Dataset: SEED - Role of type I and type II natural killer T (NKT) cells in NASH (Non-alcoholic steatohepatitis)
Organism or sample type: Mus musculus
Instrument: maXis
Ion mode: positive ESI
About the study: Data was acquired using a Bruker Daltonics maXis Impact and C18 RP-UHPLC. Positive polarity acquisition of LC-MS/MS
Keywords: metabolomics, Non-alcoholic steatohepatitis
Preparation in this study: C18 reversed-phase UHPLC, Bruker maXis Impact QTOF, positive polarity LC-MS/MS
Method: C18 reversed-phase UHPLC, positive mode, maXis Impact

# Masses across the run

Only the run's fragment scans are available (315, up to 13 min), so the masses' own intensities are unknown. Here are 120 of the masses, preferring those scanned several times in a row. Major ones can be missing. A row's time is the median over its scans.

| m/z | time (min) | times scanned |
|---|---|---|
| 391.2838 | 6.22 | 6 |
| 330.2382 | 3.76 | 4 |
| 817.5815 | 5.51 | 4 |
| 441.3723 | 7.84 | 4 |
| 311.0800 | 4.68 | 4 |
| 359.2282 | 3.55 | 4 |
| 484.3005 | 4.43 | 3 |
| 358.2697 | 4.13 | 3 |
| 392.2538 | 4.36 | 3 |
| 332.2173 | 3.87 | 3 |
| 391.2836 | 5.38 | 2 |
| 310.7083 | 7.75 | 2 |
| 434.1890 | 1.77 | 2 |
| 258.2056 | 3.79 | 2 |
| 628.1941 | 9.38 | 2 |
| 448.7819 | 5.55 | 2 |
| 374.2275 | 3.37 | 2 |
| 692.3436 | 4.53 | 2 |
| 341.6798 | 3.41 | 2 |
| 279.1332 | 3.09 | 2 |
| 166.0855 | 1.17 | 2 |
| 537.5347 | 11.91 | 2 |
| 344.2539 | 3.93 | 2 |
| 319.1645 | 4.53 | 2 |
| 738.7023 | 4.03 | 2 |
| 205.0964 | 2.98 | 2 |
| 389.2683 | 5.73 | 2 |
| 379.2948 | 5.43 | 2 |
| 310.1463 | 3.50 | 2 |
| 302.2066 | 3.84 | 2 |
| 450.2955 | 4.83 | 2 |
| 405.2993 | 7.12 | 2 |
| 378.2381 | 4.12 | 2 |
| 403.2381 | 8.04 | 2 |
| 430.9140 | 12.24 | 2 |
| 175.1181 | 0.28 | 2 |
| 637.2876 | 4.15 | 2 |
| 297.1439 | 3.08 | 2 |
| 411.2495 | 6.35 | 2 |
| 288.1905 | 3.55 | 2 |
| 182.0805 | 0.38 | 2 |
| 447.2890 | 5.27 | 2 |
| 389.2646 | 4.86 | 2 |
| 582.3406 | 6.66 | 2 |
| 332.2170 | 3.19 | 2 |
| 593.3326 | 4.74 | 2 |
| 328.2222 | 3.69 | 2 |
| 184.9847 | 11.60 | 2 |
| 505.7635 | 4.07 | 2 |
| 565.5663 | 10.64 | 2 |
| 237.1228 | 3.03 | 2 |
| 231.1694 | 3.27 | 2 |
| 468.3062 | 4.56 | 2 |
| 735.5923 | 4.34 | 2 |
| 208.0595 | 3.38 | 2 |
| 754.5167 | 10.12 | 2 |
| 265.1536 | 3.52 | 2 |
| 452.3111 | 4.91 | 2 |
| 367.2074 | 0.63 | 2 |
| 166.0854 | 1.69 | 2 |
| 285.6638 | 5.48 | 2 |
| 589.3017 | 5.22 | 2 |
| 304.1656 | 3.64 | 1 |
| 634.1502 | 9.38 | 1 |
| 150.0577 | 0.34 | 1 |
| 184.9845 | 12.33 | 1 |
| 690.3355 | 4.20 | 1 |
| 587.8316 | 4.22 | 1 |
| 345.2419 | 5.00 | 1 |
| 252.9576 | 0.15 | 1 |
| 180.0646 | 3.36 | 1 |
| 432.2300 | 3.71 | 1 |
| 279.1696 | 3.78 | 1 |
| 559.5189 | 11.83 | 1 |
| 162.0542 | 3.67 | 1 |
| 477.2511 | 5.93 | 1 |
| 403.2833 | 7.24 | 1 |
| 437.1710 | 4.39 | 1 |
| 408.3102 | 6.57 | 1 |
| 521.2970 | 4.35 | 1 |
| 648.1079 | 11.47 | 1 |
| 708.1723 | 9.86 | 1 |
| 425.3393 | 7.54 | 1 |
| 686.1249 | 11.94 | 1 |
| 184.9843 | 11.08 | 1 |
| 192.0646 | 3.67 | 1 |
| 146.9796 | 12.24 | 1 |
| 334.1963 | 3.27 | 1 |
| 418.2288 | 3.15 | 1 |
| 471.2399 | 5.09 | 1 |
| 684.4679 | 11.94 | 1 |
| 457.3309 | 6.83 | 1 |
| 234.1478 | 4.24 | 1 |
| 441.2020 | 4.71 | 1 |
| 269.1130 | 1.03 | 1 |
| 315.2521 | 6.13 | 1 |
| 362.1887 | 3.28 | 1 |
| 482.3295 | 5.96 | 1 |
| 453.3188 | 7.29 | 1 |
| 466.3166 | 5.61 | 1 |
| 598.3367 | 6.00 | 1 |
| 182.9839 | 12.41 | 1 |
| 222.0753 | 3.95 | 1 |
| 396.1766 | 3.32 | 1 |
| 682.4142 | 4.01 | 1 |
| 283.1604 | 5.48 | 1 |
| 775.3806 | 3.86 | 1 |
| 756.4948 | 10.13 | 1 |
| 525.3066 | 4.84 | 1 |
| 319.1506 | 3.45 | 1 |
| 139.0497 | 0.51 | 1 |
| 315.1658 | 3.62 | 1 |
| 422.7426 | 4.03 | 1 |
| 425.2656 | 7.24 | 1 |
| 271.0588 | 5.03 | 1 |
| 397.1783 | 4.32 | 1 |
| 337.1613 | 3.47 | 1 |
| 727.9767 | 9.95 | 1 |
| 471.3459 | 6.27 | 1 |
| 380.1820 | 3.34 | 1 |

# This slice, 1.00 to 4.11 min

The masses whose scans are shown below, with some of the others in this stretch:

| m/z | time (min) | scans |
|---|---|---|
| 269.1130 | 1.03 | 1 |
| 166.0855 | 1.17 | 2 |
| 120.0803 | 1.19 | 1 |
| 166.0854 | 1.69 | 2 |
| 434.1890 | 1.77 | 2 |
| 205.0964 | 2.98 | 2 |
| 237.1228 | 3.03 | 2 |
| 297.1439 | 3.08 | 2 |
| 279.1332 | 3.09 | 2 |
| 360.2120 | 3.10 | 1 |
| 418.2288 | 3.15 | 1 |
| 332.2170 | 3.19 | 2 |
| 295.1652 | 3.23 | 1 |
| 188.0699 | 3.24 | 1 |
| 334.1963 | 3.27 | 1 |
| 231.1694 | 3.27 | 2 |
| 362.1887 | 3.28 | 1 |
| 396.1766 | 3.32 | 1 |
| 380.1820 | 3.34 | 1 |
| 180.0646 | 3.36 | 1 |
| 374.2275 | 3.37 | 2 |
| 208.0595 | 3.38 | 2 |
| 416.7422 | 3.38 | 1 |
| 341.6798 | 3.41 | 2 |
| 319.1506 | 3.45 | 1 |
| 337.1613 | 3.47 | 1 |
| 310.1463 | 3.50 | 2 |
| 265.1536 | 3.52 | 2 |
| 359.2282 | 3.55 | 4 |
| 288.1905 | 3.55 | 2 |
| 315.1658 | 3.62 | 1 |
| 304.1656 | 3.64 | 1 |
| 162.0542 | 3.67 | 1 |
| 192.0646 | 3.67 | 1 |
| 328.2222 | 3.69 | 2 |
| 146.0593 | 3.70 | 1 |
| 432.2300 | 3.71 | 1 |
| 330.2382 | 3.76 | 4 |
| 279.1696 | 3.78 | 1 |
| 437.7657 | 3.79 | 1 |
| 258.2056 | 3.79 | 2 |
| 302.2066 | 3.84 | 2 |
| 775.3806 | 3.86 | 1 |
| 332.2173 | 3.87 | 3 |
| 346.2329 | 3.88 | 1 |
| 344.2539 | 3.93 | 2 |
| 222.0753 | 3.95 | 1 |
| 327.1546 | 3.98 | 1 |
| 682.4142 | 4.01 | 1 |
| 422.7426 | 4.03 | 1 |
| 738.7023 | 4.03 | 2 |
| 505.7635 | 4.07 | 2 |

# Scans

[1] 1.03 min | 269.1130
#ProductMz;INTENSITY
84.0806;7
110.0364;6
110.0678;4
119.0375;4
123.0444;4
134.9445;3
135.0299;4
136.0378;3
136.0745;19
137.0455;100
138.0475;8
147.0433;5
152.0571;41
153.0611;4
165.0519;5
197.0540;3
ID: Candidate ion formulas, none certain: C12H17N2O5+, score 0.72. The first would be C12H16N2O5 as [M+H]+. If C12H17N2O5+: peaks explained: 147.0433 C9H7O2+, 136.0745 C8H10NO+, 84.0806 C5H10N+.

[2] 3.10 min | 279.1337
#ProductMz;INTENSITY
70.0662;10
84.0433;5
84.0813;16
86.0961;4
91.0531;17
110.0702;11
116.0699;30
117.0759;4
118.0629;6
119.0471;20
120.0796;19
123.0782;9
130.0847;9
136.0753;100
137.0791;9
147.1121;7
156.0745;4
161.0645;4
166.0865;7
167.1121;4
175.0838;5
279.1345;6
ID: [M+H]+ of C14H18N2O4. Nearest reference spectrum tyrosyl-proline, C1CCN(C(=O)C(N)Cc2ccc(O)cc2)C1C(=O)O; the fit is partial, so an isomer is as likely.
Annotated peaks:
  m/z 84.0433 C4H6NO+
  m/z 84.0813 C5H10N+
  m/z 86.0961 C5H12N+
  m/z 91.0531 C7H7+
  m/z 116.0699 C5H10NO2+
  m/z 120.0796 C8H10N+
  m/z 136.0753 C8H10NO+
  m/z 279.1345 C14H19N2O4+ precursor

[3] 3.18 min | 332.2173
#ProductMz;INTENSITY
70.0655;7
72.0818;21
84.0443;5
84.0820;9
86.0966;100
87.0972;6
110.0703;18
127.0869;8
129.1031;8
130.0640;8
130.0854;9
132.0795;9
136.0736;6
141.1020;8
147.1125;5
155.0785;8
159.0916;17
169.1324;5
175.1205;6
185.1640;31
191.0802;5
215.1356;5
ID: C15H30N3O5+; most likely C15H29N3O5 as [M+H]+. No structure assigned. Confidence 0.95.
Annotated peaks:
  m/z 70.0655 C4H8N+
  m/z 84.0443 C4H6NO+
  m/z 86.0966 C5H12N+
  m/z 110.0703 C5H8N3+
  m/z 127.0869 C6H11N2O+
  m/z 130.0640 C9H8N+
  m/z 130.0854 C6H12NO2+
  m/z 132.0795 C9H10N+
  m/z 141.1020 C7H13N2O+
  m/z 147.1125 C6H15N2O2+
  m/z 159.0916 C10H11N2+
  m/z 169.1324 C9H17N2O+
  m/z 185.1640 C10H21N2O+

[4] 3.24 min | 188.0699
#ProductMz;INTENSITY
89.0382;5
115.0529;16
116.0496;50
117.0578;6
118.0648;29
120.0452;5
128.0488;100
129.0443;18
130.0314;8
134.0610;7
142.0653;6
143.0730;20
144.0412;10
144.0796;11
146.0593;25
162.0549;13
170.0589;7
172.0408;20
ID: The ion is C11H10NO2+. Confidence 1.00.
Annotated peaks:
  m/z 89.0382 C7H5+ (loss of C4H5NO2)
  m/z 115.0529 C9H7+ (loss of C2H3NO2)
  m/z 116.0496 C8H6N+ (loss of C3H4O2)
  m/z 118.0648 C8H8N+ (loss of C3H2O2)
  m/z 128.0488 C9H6N+ (loss of C2H4O2)
  m/z 142.0653 C10H8N+ (loss of CH2O2)
  m/z 143.0730 C10H9N+•
  m/z 144.0796 C10H10N+ (loss of CO2)
  m/z 146.0593 C9H8NO+ (loss of C2H2O)
  m/z 162.0549 C9H8NO2+ (loss of C2H2)
  m/z 170.0589 C11H8NO+ (loss of H2O)

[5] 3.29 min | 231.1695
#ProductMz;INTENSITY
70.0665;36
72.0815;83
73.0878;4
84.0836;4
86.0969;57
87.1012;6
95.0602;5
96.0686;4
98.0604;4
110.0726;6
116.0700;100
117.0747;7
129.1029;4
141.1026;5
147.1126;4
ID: C11H23N2O3+; most likely C11H22N2O3 as [M+H]+. No structure assigned. Confidence 0.97. Class: Carboxylic acids and derivatives.
Annotated peaks:
  m/z 72.0815 C4H10N+
  m/z 86.0969 C5H12N+
  m/z 95.0602 C5H7N2+
  m/z 116.0700 C5H10NO2+
  m/z 141.1026 C7H13N2O+ (loss of C4H10O2)
  m/z 147.1126 C6H15N2O2+ (loss of C5H8O)

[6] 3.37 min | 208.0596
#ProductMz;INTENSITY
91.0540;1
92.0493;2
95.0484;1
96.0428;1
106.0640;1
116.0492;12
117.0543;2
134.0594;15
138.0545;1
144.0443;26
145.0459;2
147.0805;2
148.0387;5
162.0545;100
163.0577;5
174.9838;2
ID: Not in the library, but it fragments like 2-oxo-1,2,3,4-tetrahydroquinoline-4-carboxylic acid (O=C1CC(C(=O)O)c2ccccc2N1) offset by +15.9949 = +O. Formula C10H9NO4, [M+H]+. Reads as an extra oxygen (hydroxylated or oxidized form). Treat the relationship as a lead only.
Annotated peaks:
  m/z 91.0540 C7H7+
  m/z 95.0484 C6H7O+
  m/z 134.0594 C8H8NO+ (loss of C2H2O3)
  m/z 144.0443 C9H6NO+ (loss of CH2O2 + H2O)
  m/z 148.0387 C8H6NO2+ (loss of C2H4O2)
  m/z 162.0545 C9H8NO2+ (loss of CH2O2)

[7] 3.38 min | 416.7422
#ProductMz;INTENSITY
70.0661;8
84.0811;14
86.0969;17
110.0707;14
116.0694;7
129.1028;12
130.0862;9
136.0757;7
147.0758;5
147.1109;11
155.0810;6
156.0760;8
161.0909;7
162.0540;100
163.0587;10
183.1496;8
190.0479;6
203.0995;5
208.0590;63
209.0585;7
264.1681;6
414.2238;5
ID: Low-mass fragments fit 161.0909 C6H13N2O3+, 136.0757 C8H10NO+, 130.0862 C6H12NO2+, 116.0694 C5H10NO2+, 86.0969 C5H12N+, 84.0811 C5H10N+.

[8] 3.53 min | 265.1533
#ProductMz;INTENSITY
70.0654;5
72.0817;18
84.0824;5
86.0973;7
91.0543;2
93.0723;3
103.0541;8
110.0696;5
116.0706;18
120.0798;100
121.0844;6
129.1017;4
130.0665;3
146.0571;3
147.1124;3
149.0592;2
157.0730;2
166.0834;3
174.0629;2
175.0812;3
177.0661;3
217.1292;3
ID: C14H21N2O3+; most likely C14H20N2O3 as [M+H]+. No structure assigned. Confidence 0.97. Class: Carboxylic acids and derivatives.
Annotated peaks:
  m/z 70.0654 C4H8N+
  m/z 103.0541 C8H7+
  m/z 116.0706 C5H10NO2+
  m/z 120.0798 C8H10N+

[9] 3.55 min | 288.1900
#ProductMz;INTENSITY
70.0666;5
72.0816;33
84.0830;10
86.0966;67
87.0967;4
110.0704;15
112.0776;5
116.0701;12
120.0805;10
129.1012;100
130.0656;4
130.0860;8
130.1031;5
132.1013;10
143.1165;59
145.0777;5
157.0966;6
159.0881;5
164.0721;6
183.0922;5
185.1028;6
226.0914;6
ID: C13H26N3O4+; most likely C13H25N3O4 as [M+H]+. No structure assigned. Confidence 0.96.
Annotated peaks:
  m/z 86.0966 C5H12N+
  m/z 110.0704 C5H8N3+
  m/z 116.0701 C5H10NO2+
  m/z 120.0805 C8H10N+
  m/z 129.1012 C6H13N2O+
  m/z 130.0656 C9H8N+
  m/z 130.0860 C6H12NO2+
  m/z 132.1013 C6H14NO2+
  m/z 143.1165 C7H15N2O+
  m/z 157.0966 C7H13N2O2+
Ranked candidates for C13H25N3O4 [M+H]+:
  Gly-Ile-Val, CCC(C)C(NC(=O)CN)C(=O)NC(C(=O)O)C(C)C, p=7%
  Gly-Val-Ile, CCC(C)C(NC(=O)C(NC(=O)CN)C(C)C)C(=O)O, p=6%
  other, p=87%

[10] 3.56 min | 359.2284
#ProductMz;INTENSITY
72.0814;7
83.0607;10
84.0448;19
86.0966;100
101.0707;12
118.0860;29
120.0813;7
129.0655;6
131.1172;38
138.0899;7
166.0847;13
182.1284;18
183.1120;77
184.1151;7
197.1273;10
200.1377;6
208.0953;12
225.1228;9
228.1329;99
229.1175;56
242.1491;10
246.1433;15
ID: C16H31N4O5+; most likely C16H30N4O5 as [M+H]+. No structure assigned. Confidence 0.99.
Annotated peaks:
  m/z 72.0814 C4H10N+
  m/z 83.0607 C4H7N2+
  m/z 84.0448 C4H6NO+
  m/z 86.0966 C5H12N+
  m/z 101.0707 C4H9N2O+
  m/z 118.0860 C5H12NO2+
  m/z 120.0813 C8H10N+
  m/z 129.0655 C5H9N2O2+
  m/z 131.1172 C6H15N2O+
  m/z 138.0899 C8H12NO+
  m/z 166.0847 C9H12NO2+
  m/z 182.1284 C9H16N3O+
  m/z 183.1120 C9H15N2O2+
  m/z 197.1273 C10H17N2O2+
  m/z 200.1377 C9H18N3O2+
  m/z 225.1228 C11H17N2O3+
  m/z 228.1329 C10H18N3O3+
  m/z 229.1175 C10H17N2O4+
  m/z 242.1491 C11H20N3O3+
  m/z 246.1433 C10H20N3O4+
Ranked candidates for C16H30N4O5 [M+H]+:
  Ile-Gln-Val, CCC(C)C(N)C(=O)NC(CCC(N)=O)C(=O)NC(C(=O)O)C(C)C, p=19%
  Leu-Gln-Val, CC(C)CC(N)C(=O)NC(CCC(N)=O)C(=O)NC(C(=O)O)C(C)C, p=9%
  other, p=72%

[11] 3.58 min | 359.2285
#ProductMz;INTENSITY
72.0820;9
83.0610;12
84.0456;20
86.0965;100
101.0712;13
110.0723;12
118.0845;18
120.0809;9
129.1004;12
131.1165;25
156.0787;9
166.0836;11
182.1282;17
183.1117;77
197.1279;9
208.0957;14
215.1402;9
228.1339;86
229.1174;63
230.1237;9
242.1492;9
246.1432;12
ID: C16H31N4O5+; most likely C16H30N4O5 as [M+H]+. No structure assigned. Confidence 0.99.
Annotated peaks:
  m/z 83.0610 C4H7N2+
  m/z 86.0965 C5H12N+
  m/z 101.0712 C4H9N2O+
  m/z 120.0809 C8H10N+
  m/z 131.1165 C6H15N2O+
  m/z 182.1282 C9H16N3O+
  m/z 183.1117 C9H15N2O2+
  m/z 197.1279 C10H17N2O2+
  m/z 228.1339 C10H18N3O3+
  m/z 229.1174 C10H17N2O4+
  m/z 242.1492 C11H20N3O3+
  m/z 246.1432 C10H20N3O4+
Ranked candidates for C16H30N4O5 [M+H]+:
  Ile-Gln-Val, CCC(C)C(N)C(=O)NC(CCC(N)=O)C(=O)NC(C(=O)O)C(C)C, p=19%
  Leu-Gln-Val, CC(C)CC(N)C(=O)NC(CCC(N)=O)C(=O)NC(C(=O)O)C(C)C, p=9%
  other, p=72%

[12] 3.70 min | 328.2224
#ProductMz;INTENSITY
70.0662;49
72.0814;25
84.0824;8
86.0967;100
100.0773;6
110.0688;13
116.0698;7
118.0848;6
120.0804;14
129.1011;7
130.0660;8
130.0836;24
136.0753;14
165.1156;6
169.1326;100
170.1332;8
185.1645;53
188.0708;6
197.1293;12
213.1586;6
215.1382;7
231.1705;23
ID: C16H30N3O4+; most likely C16H29N3O4 as [M+H]+. No structure assigned. Confidence 0.95.
Annotated peaks:
  m/z 72.0814 C4H10N+
  m/z 86.0967 C5H12N+
  m/z 116.0698 C5H10NO2+
  m/z 118.0848 C5H12NO2+
  m/z 120.0804 C8H10N+
  m/z 129.1011 C6H13N2O+
  m/z 136.0753 C8H10NO+
  m/z 169.1326 C9H17N2O+
  m/z 185.1645 C10H21N2O+
  m/z 213.1586 C11H21N2O2+
  m/z 215.1382 C10H19N2O3+
  m/z 231.1705 C11H23N2O3+ (loss of C5H7NO)
Ranked candidates for C16H29N3O4 [M+H]+:
  Pro-Val-Ile, CCC(C)C(NC(=O)C(NC(=O)C1CCCN1)C(C)C)C(=O)O, p=20%
  other, p=80%

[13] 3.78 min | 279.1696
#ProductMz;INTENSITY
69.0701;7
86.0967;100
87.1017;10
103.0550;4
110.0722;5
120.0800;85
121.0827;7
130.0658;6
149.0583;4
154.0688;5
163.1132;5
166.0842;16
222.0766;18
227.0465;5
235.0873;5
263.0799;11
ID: Tentatively 2-[[(2S)-2-amino-3-phenylpropanoyl]amino]hexanoic acid, CCCCC(NC(=O)C(N)Cc1ccccc1)C(=O)O or a related isomer (C15H22N2O3, [M+H]+). Confidence 0.52. Class: Carboxylic acids and derivatives. This scan alone may not settle the call.
Annotated peaks:
  m/z 69.0701 C5H9+
  m/z 86.0967 C5H12N+
  m/z 120.0800 C8H10N+
  m/z 149.0583 C9H9O2+

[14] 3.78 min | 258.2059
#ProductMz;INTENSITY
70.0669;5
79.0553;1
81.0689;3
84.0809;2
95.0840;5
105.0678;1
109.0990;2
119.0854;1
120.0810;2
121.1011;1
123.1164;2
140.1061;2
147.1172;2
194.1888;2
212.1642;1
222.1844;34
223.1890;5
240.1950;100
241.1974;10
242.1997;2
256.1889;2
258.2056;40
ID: C14H28NO3+; most likely C14H27NO3 as [M+H]+. No structure assigned. Confidence 0.93.
Annotated peaks:
  m/z 95.0840 C7H11+
  m/z 222.1844 C14H24NO+ (loss of 2 H2O)
  m/z 240.1950 C14H26NO2+ (loss of H2O)
  m/z 258.2056 C14H28NO3+ precursor
Ranked candidates for C14H27NO3 [M+H]+:
  CC1NC(CCCCCCCC(=O)O)CCC1O, p=21%
  other, p=79%

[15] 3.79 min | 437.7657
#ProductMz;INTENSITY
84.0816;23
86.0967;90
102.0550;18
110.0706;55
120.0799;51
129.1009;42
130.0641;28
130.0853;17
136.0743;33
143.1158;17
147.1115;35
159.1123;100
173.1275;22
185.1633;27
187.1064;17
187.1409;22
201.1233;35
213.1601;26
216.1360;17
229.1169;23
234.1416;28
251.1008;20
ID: Low-mass fragments fit 147.1115 C6H15N2O2+, 130.0641 C9H8N+, 120.0799 C8H10N+, 102.0550 C4H8NO2+, 86.0967 C5H12N+.

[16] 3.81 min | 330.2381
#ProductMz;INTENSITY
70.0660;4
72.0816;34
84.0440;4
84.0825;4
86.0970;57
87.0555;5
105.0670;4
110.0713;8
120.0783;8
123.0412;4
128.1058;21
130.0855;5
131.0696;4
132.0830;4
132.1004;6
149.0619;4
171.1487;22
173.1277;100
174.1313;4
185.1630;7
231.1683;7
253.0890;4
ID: C16H32N3O4+; most likely C16H31N3O4 as [M+H]+. No structure assigned. Confidence 0.96.
Annotated peaks:
  m/z 84.0440 C4H6NO+
  m/z 86.0970 C5H12N+
  m/z 87.0555 C3H7N2O+
  m/z 110.0713 C5H8N3+
  m/z 128.1058 C7H14NO+
  m/z 130.0855 C6H12NO2+
  m/z 132.1004 C6H14NO2+
  m/z 171.1487 C9H19N2O+
  m/z 173.1277 C8H17N2O2+
  m/z 185.1630 C10H21N2O+
  m/z 231.1683 C11H23N2O3+ (loss of C5H9NO)

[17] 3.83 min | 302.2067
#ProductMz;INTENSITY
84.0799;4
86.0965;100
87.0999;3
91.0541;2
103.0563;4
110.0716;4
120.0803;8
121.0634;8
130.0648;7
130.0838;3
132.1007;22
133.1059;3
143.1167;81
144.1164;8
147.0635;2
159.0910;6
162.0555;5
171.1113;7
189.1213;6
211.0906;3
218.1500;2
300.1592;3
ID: Ion formula probably C14H28N3O4+. Confidence 0.88.
Annotated peaks:
  m/z 84.0799 C5H10N+
  m/z 86.0965 C5H12N+
  m/z 120.0803 C8H10N+
  m/z 121.0634 C8H9O+
  m/z 130.0648 C9H8N+
  m/z 132.1007 C6H14NO2+
  m/z 143.1167 C7H15N2O+
  m/z 159.0910 C10H11N2+
  m/z 171.1113 C8H15N2O2+
  m/z 189.1213 C8H17N2O3+

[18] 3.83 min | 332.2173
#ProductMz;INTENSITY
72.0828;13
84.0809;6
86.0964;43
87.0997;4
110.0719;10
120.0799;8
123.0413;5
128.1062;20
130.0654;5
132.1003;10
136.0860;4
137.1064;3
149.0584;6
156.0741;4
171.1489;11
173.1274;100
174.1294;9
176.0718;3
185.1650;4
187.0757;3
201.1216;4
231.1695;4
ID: C15H30N3O5+; most likely C15H29N3O5 as [M+H]+. No structure assigned. Confidence 0.91.
Annotated peaks:
  m/z 84.0809 C5H10N+
  m/z 86.0964 C5H12N+
  m/z 120.0799 C8H10N+
  m/z 128.1062 C7H14NO+
  m/z 130.0654 C9H8N+
  m/z 132.1003 C6H14NO2+
  m/z 149.0584 C9H9O2+
  m/z 171.1489 C9H19N2O+
  m/z 173.1274 C8H17N2O2+
  m/z 185.1650 C10H21N2O+
Ranked candidates for C15H29N3O5 [M+H]+:
  Ser-Ile-Ile, CCC(C)C(NC(=O)C(NC(=O)C(N)CO)C(C)CC)C(=O)O, p=16%
  Ser-Ile-Leu, CCC(C)C(NC(=O)C(N)CO)C(=O)NC(CC(C)C)C(=O)O, p=10%
  Ser-Leu-Leu, CC(C)CC(NC(=O)C(CC(C)C)NC(=O)C(N)CO)C(=O)O, p=4%
  Ser-Leu-Ile, CCC(C)C(NC(=O)C(CC(C)C)NC(=O)C(N)CO)C(=O)O, p=4%
  other, p=66%

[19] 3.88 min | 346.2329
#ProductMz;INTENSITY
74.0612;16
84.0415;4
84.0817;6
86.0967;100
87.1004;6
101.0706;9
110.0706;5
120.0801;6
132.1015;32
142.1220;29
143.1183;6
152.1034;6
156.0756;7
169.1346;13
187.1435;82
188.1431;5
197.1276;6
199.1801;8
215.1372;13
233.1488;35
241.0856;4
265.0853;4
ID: Tentatively Thr-Leu-Ile, CCC(C)C(NC(=O)C(CC(C)C)NC(=O)C(N)C(C)O)C(=O)O or a related isomer (C16H31N3O5, [M+H]+). Confidence 0.52.
Annotated peaks:
  m/z 86.0967 C5H12N+
  m/z 101.0706 C4H9N2O+
  m/z 110.0706 C5H8N3+
  m/z 120.0801 C8H10N+
  m/z 132.1015 C6H14NO2+
  m/z 142.1220 C8H16NO+
  m/z 156.0756 C6H10N3O2+
  m/z 187.1435 C9H19N2O2+
  m/z 188.1431 C13H18N+
  m/z 197.1276 C10H17N2O2+
  m/z 199.1801 C11H23N2O+
  m/z 215.1372 C10H19N2O3+
  m/z 233.1488 C10H21N2O4+

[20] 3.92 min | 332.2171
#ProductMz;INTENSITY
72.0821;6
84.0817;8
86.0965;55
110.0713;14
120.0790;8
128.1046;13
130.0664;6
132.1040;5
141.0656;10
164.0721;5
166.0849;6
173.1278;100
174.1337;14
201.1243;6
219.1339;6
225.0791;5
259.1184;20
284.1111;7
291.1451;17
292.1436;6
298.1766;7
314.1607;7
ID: C15H30N3O5+; most likely C15H29N3O5 as [M+H]+. No structure assigned. Confidence 0.76.
Annotated peaks:
  m/z 86.0965 C5H12N+
  m/z 110.0713 C5H8N3+
  m/z 141.0656 C6H9N2O2+
  m/z 166.0849 C9H12NO2+
  m/z 173.1278 C8H17N2O2+
  m/z 219.1339 C9H19N2O4+
  m/z 298.1766 C14H24N3O4+
Ranked candidates for C15H29N3O5 [M+H]+:
  Ser-Leu-Leu, CC(C)CC(NC(=O)C(CC(C)C)NC(=O)C(N)CO)C(=O)O, p=20%
  Ser-Ile-Ile, CCC(C)C(NC(=O)C(NC(=O)C(N)CO)C(C)CC)C(=O)O, p=16%
  Ser-Ile-Leu, CCC(C)C(NC(=O)C(N)CO)C(=O)NC(CC(C)C)C(=O)O, p=9%
  Ser-Leu-Ile, CCC(C)C(NC(=O)C(CC(C)C)NC(=O)C(N)CO)C(=O)O, p=6%
  Leu-Ser-Ile, CCC(C)C(NC(=O)C(CO)NC(=O)C(N)CC(C)C)C(=O)O, p=5%
  other, p=44%

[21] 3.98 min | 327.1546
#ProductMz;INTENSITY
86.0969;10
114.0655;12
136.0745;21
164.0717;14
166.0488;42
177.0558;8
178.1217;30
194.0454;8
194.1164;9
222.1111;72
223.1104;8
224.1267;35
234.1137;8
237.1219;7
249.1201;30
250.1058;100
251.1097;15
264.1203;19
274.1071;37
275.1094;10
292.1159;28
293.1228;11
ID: C15H23N2O6+; most likely C15H22N2O6 as [M+H]+. No structure assigned. Confidence 0.73.
Annotated peaks:
  m/z 86.0969 C5H12N+
  m/z 136.0745 C8H10NO+
  m/z 166.0488 C8H8NO3+
  m/z 178.1217 C11H16NO+
  m/z 194.1164 C11H16NO2+
  m/z 222.1111 C12H16NO3+
  m/z 224.1267 C12H18NO3+
  m/z 237.1219 C12H17N2O3+ (loss of C3H6O3)
  m/z 250.1058 C13H16NO4+ (loss of C2H7NO2)
  m/z 264.1203 C14H18NO4+ (loss of CH5NO2)
  m/z 274.1071 C15H16NO4+ (loss of 2 H2O + NH3)
  m/z 292.1159 C15H18NO5+ (loss of H2O + NH3)
  m/z 293.1228 C15H19NO5+•

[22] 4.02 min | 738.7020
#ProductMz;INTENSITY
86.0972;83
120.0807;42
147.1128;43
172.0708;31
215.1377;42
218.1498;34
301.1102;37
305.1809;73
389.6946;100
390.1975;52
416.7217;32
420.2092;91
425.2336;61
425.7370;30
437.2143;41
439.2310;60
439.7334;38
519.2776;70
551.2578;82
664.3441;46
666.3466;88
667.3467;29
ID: Low-mass fragments fit 120.0807 C8H10N+.

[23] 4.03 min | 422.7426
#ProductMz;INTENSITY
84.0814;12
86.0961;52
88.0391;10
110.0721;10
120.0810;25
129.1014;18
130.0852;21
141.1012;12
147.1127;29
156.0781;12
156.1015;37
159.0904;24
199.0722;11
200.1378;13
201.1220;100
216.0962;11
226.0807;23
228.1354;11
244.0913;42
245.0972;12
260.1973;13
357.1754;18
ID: Low-mass fragments fit 159.0904 C10H11N2+, 156.1015 C8H14NO2+, 120.0810 C8H10N+, 88.0391 C3H6NO2+, 86.0961 C5H12N+, 84.0814 C5H10N+.

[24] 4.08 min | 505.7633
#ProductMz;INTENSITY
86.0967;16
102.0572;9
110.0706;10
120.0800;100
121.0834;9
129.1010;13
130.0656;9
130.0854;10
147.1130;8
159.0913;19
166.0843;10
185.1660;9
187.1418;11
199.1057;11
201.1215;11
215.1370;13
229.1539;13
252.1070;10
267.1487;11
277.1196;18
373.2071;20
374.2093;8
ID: Low-mass fragments fit 120.0800 C8H10N+, 86.0967 C5H12N+.

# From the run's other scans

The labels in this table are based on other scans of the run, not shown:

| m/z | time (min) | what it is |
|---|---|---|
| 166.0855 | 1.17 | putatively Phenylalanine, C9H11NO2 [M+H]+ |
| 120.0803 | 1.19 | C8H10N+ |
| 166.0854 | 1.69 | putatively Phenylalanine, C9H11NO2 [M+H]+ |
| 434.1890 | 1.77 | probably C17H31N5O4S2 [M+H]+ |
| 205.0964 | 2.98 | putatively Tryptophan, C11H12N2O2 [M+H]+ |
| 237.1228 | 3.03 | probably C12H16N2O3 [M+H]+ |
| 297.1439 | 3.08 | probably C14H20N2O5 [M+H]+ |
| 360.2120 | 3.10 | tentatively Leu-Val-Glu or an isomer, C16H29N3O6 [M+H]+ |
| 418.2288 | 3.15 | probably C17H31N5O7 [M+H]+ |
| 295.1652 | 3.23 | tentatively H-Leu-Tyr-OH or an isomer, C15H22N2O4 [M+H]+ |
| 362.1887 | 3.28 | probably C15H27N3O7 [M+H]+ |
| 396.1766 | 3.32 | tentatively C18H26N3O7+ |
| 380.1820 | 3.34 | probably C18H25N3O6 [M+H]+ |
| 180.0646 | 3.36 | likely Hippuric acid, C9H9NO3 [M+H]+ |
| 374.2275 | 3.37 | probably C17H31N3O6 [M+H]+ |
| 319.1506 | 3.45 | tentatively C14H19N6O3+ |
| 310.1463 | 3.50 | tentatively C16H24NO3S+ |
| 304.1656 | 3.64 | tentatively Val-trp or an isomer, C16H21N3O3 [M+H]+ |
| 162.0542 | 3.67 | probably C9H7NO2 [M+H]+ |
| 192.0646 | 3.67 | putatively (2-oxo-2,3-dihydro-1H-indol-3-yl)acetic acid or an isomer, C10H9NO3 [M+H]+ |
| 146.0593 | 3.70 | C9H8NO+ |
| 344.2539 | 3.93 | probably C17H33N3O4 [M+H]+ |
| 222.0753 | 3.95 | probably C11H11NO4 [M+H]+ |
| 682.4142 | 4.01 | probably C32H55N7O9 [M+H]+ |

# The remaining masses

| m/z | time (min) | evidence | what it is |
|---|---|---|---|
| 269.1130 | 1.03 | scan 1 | unknown |
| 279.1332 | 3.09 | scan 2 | tentatively tyrosyl-proline or an isomer, C14H18N2O4 [M+H]+ |
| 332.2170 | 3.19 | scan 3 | probably C15H29N3O5 [M+H]+ |
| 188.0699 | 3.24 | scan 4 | C11H10NO2+ |
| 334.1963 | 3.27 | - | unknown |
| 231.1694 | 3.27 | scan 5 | probably C11H22N2O3 [M+H]+ |
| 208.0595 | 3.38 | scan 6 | probably C10H9NO4 [M+H]+ |
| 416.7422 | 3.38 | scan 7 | unknown |
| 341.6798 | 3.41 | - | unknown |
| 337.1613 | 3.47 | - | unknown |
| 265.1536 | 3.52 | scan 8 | probably C14H20N2O3 [M+H]+ |
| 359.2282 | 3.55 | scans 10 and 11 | probably C16H30N4O5 [M+H]+ |
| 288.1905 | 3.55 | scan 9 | probably C13H25N3O4 [M+H]+ |
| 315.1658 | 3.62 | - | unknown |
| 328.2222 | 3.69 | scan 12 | probably C16H29N3O4 [M+H]+ |
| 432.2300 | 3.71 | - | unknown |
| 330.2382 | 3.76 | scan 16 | probably C16H31N3O4 [M+H]+ |
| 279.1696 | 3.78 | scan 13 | tentatively 2-[[(2S)-2-amino-3-phenylpropanoyl]amino]hexanoic acid or an isomer, C15H22N2O3 [M+H]+ |
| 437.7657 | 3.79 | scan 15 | unknown |
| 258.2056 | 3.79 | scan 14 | probably C14H27NO3 [M+H]+ |
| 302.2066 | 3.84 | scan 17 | tentatively C14H28N3O4+ |
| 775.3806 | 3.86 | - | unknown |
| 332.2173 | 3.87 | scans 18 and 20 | probably C15H29N3O5 [M+H]+ |
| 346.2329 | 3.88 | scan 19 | tentatively Thr-Leu-Ile or an isomer, C16H31N3O5 [M+H]+ |
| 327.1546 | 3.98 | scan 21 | probably C15H22N2O6 [M+H]+ |
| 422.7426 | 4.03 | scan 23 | unknown |
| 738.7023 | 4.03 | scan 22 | unknown |
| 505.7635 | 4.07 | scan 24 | unknown |